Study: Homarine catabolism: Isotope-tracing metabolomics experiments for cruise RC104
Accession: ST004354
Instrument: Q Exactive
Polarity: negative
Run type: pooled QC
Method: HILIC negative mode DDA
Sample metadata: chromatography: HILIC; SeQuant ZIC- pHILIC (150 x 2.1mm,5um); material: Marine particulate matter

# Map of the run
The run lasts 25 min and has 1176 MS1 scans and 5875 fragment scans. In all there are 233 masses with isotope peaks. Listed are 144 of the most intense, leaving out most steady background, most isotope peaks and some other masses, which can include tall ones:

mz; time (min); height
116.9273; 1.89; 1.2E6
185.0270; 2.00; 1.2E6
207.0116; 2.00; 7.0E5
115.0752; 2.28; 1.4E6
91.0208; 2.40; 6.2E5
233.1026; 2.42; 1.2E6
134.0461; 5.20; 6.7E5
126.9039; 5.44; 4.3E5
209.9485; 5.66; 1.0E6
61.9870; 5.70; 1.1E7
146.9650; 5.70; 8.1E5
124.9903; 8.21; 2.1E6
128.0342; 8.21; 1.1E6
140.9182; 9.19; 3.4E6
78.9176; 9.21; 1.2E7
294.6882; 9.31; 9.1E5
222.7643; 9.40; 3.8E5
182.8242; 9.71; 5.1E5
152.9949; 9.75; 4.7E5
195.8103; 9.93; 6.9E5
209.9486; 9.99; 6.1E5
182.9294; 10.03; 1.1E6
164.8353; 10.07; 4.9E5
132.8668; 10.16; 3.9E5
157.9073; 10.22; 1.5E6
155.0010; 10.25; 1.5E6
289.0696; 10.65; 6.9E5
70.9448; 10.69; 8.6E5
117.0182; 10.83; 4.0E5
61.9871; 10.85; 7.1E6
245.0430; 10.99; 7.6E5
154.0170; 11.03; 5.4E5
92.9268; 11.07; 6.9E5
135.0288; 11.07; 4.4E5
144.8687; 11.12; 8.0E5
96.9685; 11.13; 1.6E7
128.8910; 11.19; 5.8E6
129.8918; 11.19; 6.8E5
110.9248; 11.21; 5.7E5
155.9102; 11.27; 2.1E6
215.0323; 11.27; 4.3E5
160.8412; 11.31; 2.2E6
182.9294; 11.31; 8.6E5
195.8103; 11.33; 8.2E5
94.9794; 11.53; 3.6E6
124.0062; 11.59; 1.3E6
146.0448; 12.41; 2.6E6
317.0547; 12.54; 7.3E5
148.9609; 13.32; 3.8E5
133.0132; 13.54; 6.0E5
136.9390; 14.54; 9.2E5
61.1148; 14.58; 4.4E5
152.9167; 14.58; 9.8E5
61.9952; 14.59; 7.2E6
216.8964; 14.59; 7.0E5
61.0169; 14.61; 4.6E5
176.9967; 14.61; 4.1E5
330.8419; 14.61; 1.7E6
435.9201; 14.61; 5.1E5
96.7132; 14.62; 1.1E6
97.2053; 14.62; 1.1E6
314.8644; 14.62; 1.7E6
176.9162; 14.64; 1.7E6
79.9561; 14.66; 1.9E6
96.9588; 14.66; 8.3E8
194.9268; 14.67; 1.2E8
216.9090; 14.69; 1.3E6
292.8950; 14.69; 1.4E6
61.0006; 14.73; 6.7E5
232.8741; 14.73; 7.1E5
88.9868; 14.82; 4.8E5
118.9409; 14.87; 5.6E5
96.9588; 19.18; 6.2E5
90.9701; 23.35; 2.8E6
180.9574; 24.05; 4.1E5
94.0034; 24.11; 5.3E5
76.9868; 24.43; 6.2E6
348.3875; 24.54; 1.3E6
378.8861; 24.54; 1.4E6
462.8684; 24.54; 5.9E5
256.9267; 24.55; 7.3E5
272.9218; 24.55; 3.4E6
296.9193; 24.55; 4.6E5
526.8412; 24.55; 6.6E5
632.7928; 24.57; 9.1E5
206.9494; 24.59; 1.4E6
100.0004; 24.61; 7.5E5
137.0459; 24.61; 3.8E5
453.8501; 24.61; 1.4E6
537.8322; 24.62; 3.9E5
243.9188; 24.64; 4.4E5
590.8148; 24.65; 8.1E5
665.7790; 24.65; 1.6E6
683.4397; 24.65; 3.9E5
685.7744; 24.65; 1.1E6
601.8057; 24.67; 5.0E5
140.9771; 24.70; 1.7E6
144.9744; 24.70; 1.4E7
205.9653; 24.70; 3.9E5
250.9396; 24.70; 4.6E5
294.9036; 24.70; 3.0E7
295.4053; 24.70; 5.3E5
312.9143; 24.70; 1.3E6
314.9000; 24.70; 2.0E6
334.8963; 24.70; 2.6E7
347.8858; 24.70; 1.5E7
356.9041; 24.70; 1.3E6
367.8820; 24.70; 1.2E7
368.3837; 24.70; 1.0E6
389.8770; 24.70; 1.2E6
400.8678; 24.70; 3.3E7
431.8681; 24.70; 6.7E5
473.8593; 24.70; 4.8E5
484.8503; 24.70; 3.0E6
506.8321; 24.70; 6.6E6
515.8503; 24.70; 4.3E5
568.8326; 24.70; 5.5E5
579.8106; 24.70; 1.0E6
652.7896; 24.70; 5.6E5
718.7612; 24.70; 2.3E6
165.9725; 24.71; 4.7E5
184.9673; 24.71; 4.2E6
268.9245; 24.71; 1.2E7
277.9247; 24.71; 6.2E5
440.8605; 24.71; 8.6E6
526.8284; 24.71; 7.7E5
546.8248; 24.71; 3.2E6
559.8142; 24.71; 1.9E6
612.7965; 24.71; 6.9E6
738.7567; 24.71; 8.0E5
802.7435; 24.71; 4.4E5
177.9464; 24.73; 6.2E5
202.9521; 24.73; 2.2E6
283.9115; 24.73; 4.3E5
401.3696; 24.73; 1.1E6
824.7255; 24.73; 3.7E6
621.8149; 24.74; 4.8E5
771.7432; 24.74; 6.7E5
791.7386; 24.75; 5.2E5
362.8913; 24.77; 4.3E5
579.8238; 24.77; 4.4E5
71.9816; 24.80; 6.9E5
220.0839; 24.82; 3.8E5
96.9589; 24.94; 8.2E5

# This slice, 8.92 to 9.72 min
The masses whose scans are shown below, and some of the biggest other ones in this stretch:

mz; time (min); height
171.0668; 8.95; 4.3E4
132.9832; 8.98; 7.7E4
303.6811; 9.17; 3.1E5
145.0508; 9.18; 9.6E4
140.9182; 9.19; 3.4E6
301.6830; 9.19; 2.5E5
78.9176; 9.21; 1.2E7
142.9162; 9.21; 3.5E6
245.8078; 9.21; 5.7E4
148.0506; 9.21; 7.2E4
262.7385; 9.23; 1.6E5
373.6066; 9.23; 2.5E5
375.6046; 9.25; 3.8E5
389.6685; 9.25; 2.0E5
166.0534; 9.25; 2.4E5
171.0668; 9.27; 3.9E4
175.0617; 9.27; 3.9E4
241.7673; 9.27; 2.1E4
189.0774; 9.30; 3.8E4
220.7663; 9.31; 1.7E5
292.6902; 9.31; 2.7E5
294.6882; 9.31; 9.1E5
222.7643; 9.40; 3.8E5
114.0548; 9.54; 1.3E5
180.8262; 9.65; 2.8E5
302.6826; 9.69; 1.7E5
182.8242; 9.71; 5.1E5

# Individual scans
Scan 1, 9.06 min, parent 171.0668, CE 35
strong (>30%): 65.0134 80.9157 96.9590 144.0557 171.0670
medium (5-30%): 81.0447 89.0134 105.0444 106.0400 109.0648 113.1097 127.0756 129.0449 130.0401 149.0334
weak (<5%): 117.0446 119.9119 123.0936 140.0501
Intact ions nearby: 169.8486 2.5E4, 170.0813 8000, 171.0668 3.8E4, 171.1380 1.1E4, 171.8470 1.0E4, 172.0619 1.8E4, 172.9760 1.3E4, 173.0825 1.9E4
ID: Best ion formula, uncertain: C9H7N4-. Another ion of the same compound would help confirm this.

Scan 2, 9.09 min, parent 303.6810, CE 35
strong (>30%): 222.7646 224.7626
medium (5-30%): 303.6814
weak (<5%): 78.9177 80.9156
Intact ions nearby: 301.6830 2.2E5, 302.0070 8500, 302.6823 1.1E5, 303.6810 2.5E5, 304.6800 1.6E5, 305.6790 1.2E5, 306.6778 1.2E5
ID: Reads as inorganic or metal-containing ion.

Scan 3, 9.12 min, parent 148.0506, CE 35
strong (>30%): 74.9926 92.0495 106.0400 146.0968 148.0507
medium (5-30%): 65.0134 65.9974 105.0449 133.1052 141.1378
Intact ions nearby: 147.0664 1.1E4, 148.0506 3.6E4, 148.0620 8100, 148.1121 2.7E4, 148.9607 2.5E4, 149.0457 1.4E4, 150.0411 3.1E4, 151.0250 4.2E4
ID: Neutral losses: C2H2O to 106.0400, HNCO to 105.0449.

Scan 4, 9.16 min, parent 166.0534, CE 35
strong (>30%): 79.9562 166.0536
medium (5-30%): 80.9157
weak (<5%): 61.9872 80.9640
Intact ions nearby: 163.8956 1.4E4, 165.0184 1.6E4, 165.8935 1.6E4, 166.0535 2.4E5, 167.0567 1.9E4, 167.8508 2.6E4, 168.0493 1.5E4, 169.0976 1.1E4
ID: Reads as inorganic or metal-containing ion.

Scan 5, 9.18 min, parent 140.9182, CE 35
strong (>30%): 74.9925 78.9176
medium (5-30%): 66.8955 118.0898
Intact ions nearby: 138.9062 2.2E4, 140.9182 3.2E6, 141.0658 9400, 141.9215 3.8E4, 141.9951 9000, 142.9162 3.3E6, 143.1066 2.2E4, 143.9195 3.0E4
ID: Reads as inorganic or metal-containing ion. A better scan would help confirm this.

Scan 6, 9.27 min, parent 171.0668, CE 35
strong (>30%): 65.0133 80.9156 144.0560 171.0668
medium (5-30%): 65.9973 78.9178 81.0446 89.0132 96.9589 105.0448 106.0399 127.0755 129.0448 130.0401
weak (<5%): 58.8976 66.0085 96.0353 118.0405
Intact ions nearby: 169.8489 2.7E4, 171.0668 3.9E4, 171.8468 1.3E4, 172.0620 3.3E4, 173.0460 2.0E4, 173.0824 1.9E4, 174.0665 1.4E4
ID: Best ion formula, uncertain: C9H7N4-. This spectrum alone may not be enough to confirm it.

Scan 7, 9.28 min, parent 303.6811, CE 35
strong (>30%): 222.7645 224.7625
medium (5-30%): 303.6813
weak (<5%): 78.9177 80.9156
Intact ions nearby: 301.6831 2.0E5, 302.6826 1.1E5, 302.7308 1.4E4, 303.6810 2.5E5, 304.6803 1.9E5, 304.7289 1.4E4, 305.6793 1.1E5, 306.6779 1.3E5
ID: Reads as inorganic or metal-containing ion.

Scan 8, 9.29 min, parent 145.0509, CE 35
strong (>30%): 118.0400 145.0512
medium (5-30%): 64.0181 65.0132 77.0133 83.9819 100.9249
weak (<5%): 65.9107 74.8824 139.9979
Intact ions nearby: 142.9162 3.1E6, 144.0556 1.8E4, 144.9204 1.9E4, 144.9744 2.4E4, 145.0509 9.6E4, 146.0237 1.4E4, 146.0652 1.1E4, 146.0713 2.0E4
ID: Best ion formula, uncertain: C6H9O4-. A better scan would help confirm this. Some main peaks are unassigned, so the spectrum may be mixed.

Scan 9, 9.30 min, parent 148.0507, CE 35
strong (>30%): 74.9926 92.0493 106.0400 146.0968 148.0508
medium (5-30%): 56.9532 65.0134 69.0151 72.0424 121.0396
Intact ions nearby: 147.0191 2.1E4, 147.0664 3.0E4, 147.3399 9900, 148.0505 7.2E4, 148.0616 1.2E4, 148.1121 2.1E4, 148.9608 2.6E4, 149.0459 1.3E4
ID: Neutral losses: HCN to 121.0396, C2H2O to 106.0400.

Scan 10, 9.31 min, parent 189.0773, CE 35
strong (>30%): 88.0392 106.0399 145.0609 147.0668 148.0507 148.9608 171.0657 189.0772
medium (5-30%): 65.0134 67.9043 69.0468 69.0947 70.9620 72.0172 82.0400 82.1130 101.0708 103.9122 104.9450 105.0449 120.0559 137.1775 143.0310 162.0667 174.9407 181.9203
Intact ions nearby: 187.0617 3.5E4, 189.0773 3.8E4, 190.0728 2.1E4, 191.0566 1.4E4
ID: Neutral losses: HCN to 162.0667, C2H2O to 147.0668.

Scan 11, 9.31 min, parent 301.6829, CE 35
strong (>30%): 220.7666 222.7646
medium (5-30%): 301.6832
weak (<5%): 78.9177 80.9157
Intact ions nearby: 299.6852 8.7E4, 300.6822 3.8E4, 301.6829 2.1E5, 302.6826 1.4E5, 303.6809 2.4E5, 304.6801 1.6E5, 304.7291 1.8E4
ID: Reads as inorganic or metal-containing ion.

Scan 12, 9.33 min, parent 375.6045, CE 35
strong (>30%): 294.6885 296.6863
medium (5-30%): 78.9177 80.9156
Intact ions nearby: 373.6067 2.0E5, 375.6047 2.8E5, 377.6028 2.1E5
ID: Reads as inorganic or metal-containing ion.

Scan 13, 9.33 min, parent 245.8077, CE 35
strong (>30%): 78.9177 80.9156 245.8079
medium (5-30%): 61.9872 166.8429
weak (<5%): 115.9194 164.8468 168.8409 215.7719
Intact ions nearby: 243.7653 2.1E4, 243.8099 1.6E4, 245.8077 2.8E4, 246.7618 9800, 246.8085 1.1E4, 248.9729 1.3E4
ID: Reads as inorganic or metal-containing ion.

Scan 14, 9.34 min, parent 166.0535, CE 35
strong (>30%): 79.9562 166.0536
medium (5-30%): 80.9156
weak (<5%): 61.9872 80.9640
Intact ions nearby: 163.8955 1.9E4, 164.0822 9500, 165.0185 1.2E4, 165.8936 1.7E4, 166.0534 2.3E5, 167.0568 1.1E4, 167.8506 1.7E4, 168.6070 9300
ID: Reads as inorganic or metal-containing ion.

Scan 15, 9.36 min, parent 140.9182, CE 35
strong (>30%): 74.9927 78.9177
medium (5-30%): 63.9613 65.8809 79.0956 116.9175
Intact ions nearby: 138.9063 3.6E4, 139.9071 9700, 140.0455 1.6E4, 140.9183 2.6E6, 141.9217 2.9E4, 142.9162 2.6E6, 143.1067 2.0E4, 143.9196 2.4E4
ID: Reads as inorganic or metal-containing ion. A better scan would help confirm this.

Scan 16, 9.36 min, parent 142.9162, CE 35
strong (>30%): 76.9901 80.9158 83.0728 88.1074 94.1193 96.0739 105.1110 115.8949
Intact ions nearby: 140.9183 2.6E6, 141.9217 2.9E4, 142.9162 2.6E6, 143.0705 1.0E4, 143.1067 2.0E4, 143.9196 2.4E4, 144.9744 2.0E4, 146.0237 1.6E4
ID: Reads as inorganic or metal-containing ion. A better scan would help confirm this.

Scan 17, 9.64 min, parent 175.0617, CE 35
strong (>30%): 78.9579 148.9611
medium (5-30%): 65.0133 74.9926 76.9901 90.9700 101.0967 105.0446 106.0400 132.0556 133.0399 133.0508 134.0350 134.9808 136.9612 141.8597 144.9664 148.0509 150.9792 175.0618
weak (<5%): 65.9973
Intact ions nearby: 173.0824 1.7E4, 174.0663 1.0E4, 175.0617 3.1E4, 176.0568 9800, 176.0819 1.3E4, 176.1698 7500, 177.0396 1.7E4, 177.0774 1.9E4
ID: Best ion formula, uncertain: C8H7N4O-. A better scan would help confirm this. Some main peaks are unassigned, so the spectrum may be mixed.

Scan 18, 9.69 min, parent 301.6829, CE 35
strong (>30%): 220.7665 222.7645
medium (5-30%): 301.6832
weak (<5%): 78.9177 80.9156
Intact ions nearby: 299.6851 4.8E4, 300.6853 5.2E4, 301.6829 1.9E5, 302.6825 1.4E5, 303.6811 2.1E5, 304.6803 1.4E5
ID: Reads as inorganic or metal-containing ion.

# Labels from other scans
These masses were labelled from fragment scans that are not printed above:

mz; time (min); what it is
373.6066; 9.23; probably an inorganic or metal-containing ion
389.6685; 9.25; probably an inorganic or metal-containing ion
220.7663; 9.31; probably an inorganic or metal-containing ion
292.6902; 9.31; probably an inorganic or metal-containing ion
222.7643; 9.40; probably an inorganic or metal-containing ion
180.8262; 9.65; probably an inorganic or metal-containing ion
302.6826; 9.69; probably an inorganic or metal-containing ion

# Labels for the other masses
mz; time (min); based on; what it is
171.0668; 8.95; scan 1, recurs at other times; tentatively C9H7N4- (perhaps background, or a peak's tail)
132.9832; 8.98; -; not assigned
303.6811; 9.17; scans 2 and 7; probably an inorganic or metal-containing ion
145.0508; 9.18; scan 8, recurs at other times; tentatively C6H9O4- (the spectrum may be mixed) (perhaps background, or a peak's tail)
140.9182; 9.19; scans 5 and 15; probably an inorganic or metal-containing ion
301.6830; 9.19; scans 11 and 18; probably an inorganic or metal-containing ion
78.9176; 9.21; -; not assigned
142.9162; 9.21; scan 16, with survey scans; probably an isotope peak of 140.9182
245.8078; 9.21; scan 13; probably an inorganic or metal-containing ion
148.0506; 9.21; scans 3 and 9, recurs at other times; not assigned (perhaps background, or a peak's tail)
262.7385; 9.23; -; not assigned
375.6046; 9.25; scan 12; probably an inorganic or metal-containing ion
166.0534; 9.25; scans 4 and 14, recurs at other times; probably an inorganic or metal-containing ion (perhaps background, or a peak's tail)
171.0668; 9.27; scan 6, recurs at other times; tentatively C9H7N4- (perhaps background, or a peak's tail)
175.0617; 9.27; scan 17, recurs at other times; tentatively C8H7N4O- (the spectrum may be mixed) (perhaps background, or a peak's tail)
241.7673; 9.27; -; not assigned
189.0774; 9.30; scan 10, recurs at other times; not assigned (perhaps background, or a peak's tail)
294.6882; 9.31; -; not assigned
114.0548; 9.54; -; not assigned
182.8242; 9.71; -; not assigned